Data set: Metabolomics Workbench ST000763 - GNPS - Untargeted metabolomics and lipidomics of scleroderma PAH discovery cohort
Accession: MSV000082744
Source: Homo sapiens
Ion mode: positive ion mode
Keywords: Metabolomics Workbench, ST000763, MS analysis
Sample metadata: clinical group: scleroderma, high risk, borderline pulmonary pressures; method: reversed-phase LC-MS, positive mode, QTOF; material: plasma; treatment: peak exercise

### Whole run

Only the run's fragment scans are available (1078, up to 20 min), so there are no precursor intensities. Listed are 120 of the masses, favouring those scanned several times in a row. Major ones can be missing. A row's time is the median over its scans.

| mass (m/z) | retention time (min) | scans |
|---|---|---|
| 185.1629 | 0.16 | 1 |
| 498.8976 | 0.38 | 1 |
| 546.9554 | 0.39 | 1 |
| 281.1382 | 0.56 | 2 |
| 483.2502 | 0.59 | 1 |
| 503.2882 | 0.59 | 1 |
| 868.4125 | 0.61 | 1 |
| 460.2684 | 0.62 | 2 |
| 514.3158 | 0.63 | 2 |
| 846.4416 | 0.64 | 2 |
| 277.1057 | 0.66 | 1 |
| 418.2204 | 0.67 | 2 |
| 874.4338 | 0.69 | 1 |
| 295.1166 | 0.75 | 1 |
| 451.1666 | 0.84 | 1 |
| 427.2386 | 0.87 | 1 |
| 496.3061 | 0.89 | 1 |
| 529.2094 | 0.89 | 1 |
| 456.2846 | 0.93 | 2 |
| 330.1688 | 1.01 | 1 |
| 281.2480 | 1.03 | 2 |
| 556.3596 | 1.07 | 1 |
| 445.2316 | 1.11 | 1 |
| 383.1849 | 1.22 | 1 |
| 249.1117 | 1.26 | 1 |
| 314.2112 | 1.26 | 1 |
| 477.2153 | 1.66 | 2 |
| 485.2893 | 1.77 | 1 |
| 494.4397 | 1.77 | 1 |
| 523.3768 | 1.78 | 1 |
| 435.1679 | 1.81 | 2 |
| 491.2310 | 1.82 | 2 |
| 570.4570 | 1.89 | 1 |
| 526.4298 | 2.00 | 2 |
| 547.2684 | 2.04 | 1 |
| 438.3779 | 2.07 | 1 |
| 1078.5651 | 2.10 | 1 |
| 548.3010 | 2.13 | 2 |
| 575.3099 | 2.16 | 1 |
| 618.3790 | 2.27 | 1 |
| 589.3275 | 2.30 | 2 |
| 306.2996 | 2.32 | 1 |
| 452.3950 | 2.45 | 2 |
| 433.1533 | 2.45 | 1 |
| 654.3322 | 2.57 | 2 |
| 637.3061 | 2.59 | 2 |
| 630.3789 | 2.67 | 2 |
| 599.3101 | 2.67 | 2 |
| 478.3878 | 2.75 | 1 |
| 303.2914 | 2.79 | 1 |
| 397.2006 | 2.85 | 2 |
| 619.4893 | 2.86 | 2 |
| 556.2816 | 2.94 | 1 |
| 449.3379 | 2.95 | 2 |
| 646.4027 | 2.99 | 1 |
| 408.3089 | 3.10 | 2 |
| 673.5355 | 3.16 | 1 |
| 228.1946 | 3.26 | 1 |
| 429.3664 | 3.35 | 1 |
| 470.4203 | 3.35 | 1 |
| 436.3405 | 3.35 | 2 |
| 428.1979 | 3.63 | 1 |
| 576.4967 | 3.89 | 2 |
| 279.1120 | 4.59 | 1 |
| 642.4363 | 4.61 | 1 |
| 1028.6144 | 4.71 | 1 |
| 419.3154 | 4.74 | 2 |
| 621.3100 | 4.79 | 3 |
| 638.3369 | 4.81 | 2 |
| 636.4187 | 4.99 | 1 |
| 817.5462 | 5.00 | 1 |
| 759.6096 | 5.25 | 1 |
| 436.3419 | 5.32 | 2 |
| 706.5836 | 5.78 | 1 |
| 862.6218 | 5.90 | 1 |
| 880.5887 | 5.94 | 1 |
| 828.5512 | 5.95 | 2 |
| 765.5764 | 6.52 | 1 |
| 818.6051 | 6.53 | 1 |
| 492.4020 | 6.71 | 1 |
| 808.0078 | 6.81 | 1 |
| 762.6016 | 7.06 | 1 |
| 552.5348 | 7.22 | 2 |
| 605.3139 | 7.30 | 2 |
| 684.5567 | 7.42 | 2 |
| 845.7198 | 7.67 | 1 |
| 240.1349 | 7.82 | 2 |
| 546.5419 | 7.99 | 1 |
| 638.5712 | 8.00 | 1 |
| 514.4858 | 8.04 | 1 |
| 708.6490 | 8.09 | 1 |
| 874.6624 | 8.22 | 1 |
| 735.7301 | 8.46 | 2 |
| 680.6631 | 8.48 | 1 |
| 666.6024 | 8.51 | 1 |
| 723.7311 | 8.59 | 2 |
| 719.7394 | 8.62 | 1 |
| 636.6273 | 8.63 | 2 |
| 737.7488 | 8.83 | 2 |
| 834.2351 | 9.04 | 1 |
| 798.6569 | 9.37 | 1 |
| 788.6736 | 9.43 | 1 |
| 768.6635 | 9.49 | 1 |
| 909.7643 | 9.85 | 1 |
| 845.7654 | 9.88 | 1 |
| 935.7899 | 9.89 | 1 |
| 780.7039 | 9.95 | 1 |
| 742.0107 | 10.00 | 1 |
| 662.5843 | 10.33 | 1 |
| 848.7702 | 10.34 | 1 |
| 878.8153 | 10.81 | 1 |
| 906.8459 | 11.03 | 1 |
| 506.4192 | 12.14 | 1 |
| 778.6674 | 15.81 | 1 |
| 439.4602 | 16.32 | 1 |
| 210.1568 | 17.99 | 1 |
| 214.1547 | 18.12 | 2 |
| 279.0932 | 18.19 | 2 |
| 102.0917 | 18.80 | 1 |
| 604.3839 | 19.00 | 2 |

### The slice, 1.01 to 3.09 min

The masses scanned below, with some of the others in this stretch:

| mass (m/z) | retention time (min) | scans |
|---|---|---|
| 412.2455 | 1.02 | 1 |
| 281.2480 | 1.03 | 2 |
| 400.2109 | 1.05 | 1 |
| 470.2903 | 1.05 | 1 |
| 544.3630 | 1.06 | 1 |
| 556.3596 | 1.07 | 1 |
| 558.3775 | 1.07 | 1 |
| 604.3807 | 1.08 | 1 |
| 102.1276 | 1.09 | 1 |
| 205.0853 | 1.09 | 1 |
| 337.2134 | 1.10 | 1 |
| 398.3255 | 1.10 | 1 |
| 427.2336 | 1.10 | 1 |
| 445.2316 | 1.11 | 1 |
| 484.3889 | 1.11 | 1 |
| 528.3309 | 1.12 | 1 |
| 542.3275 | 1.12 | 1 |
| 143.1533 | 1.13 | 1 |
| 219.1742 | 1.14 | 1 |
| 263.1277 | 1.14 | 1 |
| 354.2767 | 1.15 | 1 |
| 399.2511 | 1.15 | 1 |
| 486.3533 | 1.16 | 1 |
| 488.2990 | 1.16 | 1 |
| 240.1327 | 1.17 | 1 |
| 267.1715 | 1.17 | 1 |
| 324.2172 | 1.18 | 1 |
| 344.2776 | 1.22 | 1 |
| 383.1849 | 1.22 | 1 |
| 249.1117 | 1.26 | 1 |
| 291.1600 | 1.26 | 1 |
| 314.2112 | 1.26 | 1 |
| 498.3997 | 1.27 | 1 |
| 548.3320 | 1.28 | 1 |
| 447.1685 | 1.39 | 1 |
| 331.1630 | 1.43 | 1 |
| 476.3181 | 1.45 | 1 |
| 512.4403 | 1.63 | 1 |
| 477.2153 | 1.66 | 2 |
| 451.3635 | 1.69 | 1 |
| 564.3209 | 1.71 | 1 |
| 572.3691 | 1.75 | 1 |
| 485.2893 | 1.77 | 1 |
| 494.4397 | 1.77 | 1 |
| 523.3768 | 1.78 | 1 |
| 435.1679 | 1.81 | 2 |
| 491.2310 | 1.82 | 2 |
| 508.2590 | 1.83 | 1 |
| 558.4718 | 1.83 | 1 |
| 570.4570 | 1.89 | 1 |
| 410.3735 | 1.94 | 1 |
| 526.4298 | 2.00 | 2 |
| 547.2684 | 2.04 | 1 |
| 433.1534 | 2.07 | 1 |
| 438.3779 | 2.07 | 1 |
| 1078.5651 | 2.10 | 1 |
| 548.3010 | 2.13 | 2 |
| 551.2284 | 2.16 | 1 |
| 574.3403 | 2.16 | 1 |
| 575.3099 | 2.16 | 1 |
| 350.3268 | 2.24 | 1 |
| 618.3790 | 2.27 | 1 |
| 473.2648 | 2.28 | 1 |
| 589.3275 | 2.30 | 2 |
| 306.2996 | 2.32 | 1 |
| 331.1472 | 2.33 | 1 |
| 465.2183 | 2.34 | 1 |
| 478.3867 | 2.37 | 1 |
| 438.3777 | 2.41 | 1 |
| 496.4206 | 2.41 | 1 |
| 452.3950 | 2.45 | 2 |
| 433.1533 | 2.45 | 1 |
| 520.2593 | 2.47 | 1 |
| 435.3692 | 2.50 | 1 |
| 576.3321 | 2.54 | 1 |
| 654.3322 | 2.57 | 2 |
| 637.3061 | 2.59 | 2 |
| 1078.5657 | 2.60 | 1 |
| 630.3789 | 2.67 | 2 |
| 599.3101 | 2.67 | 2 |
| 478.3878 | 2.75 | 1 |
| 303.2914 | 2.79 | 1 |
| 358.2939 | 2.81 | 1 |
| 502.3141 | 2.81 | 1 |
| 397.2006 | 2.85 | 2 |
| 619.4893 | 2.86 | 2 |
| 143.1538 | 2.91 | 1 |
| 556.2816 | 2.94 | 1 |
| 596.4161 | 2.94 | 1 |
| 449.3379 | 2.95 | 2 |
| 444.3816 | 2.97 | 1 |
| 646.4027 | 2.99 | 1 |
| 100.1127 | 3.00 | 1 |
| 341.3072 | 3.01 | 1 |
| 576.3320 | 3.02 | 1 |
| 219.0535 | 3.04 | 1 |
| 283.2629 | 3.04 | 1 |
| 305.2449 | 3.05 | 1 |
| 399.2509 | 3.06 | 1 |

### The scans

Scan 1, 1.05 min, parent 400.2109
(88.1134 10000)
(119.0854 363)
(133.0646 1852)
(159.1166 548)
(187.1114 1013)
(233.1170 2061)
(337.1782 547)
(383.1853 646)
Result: Best ion formula, uncertain: C23H30NO5+.

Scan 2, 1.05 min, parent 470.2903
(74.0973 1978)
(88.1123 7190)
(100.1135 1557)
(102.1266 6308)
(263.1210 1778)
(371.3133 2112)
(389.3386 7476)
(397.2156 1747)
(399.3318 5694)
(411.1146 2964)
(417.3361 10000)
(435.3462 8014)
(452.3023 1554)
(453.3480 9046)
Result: By mass alone: 88.1123 C5H14N+, 74.0973 C4H12N+.

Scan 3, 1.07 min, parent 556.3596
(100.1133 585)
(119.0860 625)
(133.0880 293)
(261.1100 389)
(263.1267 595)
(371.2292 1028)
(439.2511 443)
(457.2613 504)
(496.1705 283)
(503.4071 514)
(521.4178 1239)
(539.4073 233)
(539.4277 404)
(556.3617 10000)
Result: By mass alone: 119.0860 C9H11+.

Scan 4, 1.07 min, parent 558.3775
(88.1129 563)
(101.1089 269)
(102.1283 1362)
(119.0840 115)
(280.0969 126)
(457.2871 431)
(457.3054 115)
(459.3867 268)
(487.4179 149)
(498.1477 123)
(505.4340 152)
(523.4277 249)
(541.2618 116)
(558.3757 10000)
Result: By mass alone: 102.1283 C6H16N+, 88.1129 C5H14N+.

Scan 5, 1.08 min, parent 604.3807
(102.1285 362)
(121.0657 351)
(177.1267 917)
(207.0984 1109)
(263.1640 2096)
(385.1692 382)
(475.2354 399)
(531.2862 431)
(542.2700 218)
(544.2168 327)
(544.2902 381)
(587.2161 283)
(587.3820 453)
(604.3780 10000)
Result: By mass alone: 121.0657 C8H9O+, 102.1285 C6H16N+.

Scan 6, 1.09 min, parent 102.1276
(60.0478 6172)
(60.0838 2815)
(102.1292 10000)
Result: Best ion formula, uncertain: C6H16N+.

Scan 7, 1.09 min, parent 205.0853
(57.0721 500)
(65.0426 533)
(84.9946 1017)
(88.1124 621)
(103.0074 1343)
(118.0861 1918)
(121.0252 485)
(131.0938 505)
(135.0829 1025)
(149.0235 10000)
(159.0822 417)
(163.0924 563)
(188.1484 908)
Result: Tentatively Monobutyl phthalate, CCCCOC(=O)c1ccccc1C(=O)O (C12H14O4, [M+H-H2O]+). Class: Benzene and substituted derivatives.
Ranked candidates for C12H14O4 [M+H-H2O]+: Monobutyl phthalate, CCCCOC(=O)c1ccccc1C(=O)O (0.65); Diethyl phthalate, CCOC(=O)c1ccccc1C(=O)OCC (0.04); other (0.31)
Assigned peaks: 149.0235 C8H5O3+ (loss of C4H8)

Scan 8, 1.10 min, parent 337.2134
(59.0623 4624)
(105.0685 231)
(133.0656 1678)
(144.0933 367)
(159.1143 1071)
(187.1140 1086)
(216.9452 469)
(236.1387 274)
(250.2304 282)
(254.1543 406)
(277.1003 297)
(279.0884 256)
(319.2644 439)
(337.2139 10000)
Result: Best ion formula, uncertain: C18H34KO3+. Another ion of the same compound would help confirm this.

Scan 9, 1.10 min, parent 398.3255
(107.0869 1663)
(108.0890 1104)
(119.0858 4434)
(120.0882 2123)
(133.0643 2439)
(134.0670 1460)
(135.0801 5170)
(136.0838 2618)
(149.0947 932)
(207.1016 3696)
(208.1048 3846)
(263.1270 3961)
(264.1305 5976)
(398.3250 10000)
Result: Best ion formula, uncertain: C23H44NO4+.

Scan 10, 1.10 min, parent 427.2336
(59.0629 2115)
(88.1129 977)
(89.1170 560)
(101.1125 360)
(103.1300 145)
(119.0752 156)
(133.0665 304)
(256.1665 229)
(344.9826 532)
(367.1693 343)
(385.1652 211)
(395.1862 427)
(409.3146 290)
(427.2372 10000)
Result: By mass alone: 88.1129 C5H14N+.

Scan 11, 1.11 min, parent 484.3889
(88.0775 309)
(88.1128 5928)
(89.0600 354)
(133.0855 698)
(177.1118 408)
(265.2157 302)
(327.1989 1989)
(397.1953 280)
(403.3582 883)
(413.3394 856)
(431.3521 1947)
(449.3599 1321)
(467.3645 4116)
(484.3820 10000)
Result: Losses from the precursor: NH3 to 467.3645. By mass alone: 89.0600 C4H9O2+, 88.1128 C5H14N+.

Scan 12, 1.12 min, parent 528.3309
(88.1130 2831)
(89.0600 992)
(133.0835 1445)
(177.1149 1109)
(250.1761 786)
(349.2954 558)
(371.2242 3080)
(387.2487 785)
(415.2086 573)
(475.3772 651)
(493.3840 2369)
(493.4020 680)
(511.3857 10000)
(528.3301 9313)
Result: By mass alone: 89.0600 C4H9O2+, 88.1130 C5H14N+.

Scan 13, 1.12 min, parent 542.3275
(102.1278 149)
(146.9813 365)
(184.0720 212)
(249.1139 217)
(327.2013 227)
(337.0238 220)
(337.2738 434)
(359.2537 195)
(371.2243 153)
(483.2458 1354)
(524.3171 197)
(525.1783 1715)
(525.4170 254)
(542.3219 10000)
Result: Best ion formula, uncertain: C28H49NO7P+.

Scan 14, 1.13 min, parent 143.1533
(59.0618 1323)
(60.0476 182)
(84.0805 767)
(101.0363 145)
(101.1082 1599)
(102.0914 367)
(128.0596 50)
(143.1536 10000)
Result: Ion C8H19N2+, likely [M+H]+ of C8H18N2; structure open. Class: Organonitrogen compounds.
Ranked candidates for C8H18N2 [M+H]+: N,N'-di(propan-2-yl)ethene-1,2-diamine, CC(C)NC=CNC(C)C (0.06); N,N'-di(propan-2-yl)ethanimidamide, CC(=NC(C)C)NC(C)C (0.06); other (0.88)
Assigned peaks: 84.0805 C5H10N+ (loss of C3H9N); 101.1082 C5H13N2+ (loss of C3H6); 143.1536 C8H19N2+ (precursor)

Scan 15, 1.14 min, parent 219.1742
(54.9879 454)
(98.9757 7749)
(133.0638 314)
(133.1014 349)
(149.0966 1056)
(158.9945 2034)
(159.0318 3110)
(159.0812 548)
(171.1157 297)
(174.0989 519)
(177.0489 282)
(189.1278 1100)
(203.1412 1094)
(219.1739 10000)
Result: Ion formula C15H23O+; adduct and structure open. May be an in-source fragment.

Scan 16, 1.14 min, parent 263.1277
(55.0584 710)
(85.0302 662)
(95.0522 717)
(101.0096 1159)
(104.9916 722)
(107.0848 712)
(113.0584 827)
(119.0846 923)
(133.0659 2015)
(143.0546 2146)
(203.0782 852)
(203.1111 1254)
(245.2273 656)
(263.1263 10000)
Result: Ion formula C15H19O4+; adduct and structure open. This scan alone may not settle the call.

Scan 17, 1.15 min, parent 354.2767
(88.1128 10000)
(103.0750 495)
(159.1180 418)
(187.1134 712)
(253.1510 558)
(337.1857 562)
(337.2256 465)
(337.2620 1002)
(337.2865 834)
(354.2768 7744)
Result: By mass alone: 88.1128 C5H14N+. Candidate ion formulas, none certain: C24H36NO+, score 0.22.

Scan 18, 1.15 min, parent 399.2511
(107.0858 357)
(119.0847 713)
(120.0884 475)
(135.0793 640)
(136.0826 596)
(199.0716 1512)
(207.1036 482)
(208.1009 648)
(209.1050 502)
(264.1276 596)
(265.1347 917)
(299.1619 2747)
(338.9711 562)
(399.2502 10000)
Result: Best ion formula, uncertain: C18H40O7P+. This scan alone may not settle the call.

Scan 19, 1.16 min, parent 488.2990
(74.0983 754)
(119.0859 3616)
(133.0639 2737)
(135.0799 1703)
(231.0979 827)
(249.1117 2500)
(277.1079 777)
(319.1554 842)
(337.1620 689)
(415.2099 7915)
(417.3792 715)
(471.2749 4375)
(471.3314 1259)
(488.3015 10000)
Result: Best ion formula, uncertain: C28H42NO6+.
Assigned peaks: 119.0859 C9H11+; 133.0639 C9H9O+; 135.0799 C9H11O+; 249.1117 C14H17O4+; 277.1079 C15H17O5+; 319.1554 C18H23O5+; 415.2099 C24H31O6+ (loss of C4H11N); 471.2749 C28H39O6+ (loss of NH3); 488.3015 C28H42NO6+ (precursor)

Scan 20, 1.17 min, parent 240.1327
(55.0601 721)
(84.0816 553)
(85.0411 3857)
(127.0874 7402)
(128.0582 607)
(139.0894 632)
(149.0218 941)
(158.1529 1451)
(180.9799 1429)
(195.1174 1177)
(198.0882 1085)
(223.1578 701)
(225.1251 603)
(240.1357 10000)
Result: By mass alone: 127.0874 C6H11N2O+, 84.0816 C5H10N+.

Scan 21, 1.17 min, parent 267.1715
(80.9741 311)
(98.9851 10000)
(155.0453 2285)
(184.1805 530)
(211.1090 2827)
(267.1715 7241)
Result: Best ion formula, uncertain: C12H28O4P+. May be an in-source fragment.
Assigned peaks: 98.9851 H4O4P+; 211.1090 C8H20O4P+ (loss of C4H8); 267.1715 C12H28O4P+ (precursor)

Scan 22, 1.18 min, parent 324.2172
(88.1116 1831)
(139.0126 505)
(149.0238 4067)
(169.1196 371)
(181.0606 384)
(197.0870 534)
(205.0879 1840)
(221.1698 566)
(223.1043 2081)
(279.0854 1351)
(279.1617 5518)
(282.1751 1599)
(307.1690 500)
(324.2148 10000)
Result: Ion formula C18H30NO4+; adduct and structure open. This scan alone may not settle the call.

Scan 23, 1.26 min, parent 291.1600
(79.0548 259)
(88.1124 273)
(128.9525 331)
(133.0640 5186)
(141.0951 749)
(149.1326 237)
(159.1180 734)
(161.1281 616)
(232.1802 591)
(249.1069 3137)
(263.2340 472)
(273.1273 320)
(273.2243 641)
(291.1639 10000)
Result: Losses from the precursor: C5H8O4 to 159.1180. By mass alone: 159.1180 C12H15+, 88.1124 C5H14N+.

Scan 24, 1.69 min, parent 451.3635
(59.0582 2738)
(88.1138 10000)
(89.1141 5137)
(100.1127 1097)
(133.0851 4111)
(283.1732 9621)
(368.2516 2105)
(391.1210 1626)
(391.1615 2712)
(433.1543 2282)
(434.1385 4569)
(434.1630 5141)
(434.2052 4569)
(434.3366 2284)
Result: Best ion formula, uncertain: C24H51O7+. Another ion of the same compound would help confirm this.

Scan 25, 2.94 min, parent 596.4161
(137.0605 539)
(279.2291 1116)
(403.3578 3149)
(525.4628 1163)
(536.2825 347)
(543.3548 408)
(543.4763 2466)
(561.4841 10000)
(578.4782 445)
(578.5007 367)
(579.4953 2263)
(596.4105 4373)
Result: Best ion formula, uncertain: C33H58NO8+. Some main peaks are unassigned, so the spectrum may be mixed.

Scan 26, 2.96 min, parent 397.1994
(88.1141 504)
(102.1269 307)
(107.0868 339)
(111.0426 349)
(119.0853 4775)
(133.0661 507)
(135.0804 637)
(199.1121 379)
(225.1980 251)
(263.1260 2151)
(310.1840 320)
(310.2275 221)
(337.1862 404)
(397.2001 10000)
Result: Ion formula C24H29O5+; adduct and structure open. This scan alone may not settle the call.
Assigned peaks: 119.0853 C9H11+; 135.0804 C9H11O+; 199.1121 C14H15O+; 397.2001 C24H29O5+ (precursor)

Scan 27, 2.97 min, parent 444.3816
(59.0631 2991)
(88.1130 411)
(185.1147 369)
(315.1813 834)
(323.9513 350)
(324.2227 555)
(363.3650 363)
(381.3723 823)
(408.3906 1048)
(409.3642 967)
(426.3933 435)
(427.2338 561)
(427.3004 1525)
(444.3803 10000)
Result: By mass alone: 88.1130 C5H14N+.

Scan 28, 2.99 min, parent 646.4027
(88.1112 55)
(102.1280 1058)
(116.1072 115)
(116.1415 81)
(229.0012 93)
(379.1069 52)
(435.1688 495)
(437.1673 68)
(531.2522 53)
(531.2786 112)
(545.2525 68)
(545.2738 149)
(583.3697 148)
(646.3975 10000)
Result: By mass alone: 102.1280 C6H16N+, 88.1112 C5H14N+.

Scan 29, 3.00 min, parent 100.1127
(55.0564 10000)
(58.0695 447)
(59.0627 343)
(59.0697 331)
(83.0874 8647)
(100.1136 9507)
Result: Ion formula C6H14N+; adduct and structure open.

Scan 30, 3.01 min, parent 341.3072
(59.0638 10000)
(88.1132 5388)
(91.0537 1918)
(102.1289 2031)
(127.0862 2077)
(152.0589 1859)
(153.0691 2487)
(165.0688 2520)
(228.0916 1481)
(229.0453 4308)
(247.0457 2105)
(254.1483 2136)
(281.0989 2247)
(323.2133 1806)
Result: By mass alone: 102.1289 C6H16N+, 91.0537 C7H7+.

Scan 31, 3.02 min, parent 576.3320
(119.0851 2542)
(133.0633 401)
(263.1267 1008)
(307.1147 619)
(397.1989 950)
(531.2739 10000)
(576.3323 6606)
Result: Losses from the precursor: C2H7N to 531.2739. By mass alone: 119.0851 C9H11+.

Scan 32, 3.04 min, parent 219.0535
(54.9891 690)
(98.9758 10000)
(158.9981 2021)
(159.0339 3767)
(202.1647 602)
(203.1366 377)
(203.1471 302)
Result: Likely metal adduct ion.

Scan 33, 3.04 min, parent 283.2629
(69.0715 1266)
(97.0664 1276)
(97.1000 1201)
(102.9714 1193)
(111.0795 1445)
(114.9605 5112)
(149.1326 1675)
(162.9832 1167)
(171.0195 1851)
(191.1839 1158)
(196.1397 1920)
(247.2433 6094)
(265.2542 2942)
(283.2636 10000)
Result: Ion formula C18H35O2+; adduct and structure open.

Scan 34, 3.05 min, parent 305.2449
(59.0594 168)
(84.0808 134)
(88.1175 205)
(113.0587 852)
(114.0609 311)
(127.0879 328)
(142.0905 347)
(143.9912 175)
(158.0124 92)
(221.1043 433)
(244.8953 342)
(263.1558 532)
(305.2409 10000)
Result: By mass alone: 84.0808 C5H10N+, 59.0594 C2H7N2+.

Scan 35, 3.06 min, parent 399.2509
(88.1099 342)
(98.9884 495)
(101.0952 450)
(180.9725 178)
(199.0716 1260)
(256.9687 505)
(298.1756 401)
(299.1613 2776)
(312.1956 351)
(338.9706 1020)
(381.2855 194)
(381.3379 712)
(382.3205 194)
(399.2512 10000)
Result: Ion formula C18H40O7P+; adduct and structure open. This scan alone may not settle the call.

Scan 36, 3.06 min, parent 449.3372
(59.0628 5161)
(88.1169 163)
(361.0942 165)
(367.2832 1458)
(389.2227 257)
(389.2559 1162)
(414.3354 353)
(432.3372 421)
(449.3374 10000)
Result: Ion formula C26H45N2O4+; adduct and structure open. Another ion of the same compound would help confirm this.

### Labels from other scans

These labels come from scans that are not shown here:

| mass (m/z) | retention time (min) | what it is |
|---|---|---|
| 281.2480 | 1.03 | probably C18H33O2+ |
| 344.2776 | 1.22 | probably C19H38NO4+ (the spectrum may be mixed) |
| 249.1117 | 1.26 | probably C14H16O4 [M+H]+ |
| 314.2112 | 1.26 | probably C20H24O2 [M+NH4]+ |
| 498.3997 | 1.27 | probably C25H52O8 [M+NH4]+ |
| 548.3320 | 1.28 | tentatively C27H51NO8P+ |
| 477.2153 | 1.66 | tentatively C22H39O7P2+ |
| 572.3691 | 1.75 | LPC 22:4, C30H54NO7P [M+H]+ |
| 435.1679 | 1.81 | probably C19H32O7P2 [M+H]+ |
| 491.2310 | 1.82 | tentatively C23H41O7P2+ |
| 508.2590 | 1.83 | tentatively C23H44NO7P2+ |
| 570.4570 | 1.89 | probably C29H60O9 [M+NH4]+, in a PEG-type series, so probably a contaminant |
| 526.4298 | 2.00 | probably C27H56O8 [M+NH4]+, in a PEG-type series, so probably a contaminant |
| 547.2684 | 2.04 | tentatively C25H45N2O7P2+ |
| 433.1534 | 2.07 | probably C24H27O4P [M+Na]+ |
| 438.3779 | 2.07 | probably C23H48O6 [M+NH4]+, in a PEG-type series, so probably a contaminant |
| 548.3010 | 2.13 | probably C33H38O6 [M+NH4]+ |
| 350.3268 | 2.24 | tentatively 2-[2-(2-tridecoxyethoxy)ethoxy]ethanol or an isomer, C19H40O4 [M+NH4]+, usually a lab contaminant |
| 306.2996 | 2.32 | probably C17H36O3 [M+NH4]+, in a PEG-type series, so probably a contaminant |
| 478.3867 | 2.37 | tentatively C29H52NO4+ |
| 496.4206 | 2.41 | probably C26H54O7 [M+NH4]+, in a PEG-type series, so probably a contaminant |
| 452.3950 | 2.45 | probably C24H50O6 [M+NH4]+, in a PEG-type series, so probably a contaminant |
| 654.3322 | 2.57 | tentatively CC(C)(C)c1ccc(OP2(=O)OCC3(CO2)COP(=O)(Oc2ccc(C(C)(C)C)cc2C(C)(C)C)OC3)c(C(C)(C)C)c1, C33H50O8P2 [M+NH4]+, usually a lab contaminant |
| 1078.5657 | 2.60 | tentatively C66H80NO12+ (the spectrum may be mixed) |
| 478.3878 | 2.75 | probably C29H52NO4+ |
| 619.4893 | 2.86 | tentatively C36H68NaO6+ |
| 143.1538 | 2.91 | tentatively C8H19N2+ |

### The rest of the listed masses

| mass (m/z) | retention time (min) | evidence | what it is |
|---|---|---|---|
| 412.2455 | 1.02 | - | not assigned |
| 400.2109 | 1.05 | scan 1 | tentatively C23H30NO5+ |
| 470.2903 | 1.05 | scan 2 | not assigned |
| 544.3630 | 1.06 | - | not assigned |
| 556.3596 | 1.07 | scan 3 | not assigned |
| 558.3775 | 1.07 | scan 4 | not assigned |
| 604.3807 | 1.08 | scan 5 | not assigned |
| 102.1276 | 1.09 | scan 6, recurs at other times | tentatively C6H16N+ (perhaps background, or a peak's tail) |
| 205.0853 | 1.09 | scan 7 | tentatively Monobutyl phthalate, C12H14O4 [M+H-H2O]+, usually a lab contaminant |
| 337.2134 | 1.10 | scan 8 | tentatively C18H34KO3+ |
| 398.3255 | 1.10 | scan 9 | tentatively C23H44NO4+ |
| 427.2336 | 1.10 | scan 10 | not assigned |
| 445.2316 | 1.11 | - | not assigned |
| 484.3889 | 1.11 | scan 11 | not assigned |
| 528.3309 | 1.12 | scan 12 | not assigned |
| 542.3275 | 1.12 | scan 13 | tentatively C28H49NO7P+ |
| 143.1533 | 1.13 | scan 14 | probably C8H18N2 [M+H]+ |
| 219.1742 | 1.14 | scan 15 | probably C15H23O+ |
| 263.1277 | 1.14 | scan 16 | probably C15H19O4+ |
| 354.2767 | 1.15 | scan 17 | not assigned |
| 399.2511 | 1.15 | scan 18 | tentatively C18H40O7P+ |
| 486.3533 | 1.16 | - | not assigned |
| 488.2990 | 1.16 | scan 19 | tentatively C28H42NO6+ |
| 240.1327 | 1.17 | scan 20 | not assigned |
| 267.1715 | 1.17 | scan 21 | tentatively C12H28O4P+ |
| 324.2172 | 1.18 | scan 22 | probably C18H30NO4+ |
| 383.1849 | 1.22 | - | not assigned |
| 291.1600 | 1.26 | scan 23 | not assigned |
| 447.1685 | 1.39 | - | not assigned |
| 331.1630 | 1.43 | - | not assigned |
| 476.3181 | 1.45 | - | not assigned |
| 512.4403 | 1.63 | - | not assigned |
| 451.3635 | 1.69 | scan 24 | tentatively C24H51O7+ |
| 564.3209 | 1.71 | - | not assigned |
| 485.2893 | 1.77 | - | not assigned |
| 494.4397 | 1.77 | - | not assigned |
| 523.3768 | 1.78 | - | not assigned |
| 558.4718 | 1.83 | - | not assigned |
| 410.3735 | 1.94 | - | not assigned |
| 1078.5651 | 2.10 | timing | probably [2M+NH4]+ of the molecule that gives 548.3010 (C33H38O6) |
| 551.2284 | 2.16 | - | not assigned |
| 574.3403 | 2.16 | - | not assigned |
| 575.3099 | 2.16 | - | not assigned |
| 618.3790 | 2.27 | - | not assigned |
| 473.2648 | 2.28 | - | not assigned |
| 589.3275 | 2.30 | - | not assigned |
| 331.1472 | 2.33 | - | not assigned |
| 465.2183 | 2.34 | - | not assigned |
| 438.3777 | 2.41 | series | probably an ethoxylated polymer, one of a series 44.026 Da apart in neutral mass |
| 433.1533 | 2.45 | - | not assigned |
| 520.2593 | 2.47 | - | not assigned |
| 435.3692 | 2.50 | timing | probably [M+H]+ of the molecule that gives 452.3950 (C24H50O6), in a PEG-type series, so probably a contaminant |
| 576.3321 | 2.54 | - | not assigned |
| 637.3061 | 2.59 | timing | probably [M+H]+ of the molecule that gives 654.3322 (C33H50O8P2), usually a lab contaminant |
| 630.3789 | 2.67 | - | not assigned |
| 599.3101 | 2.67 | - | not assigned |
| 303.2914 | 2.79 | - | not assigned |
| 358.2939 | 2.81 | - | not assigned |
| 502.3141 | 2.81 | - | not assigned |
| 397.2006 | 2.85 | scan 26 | probably C24H29O5+ |
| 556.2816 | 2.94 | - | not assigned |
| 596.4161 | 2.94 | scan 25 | tentatively C33H58NO8+ (the spectrum may be mixed) |
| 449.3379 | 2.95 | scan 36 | probably C26H45N2O4+ |
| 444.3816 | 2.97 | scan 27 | not assigned |
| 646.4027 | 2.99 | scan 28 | not assigned |
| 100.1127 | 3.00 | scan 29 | probably C6H14N+ |
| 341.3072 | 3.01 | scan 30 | not assigned |
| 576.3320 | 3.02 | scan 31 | not assigned |
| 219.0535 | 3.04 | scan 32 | probably a metal adduct ion |
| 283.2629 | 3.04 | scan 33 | probably C18H35O2+ |
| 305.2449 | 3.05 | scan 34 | not assigned |
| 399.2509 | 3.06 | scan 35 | probably C18H40O7P+ |

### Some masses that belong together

- At 2.13 min, 2 masses probably come from one molecule, C33H38O6: 548.3010 [M+NH4]+ and 1078.5651 [2M+NH4]+.
- At 2.45 min, 2 masses probably come from one molecule, C24H50O6, in a PEG-type series, so probably a contaminant: 452.3950 [M+NH4]+ and 435.3692 [M+H]+.
- At 2.57 min, 2 masses probably come from one molecule, tentatively CC(C)(C)c1ccc(OP2(=O)OCC3(CO2)COP(=O)(Oc2ccc(C(C)(C)C)cc2C(C)(C)C)OC3)c(C(C)(C)C)c1 (C33H50O8P2), usually a lab contaminant: 654.3322 [M+NH4]+ and 637.3061 [M+H]+.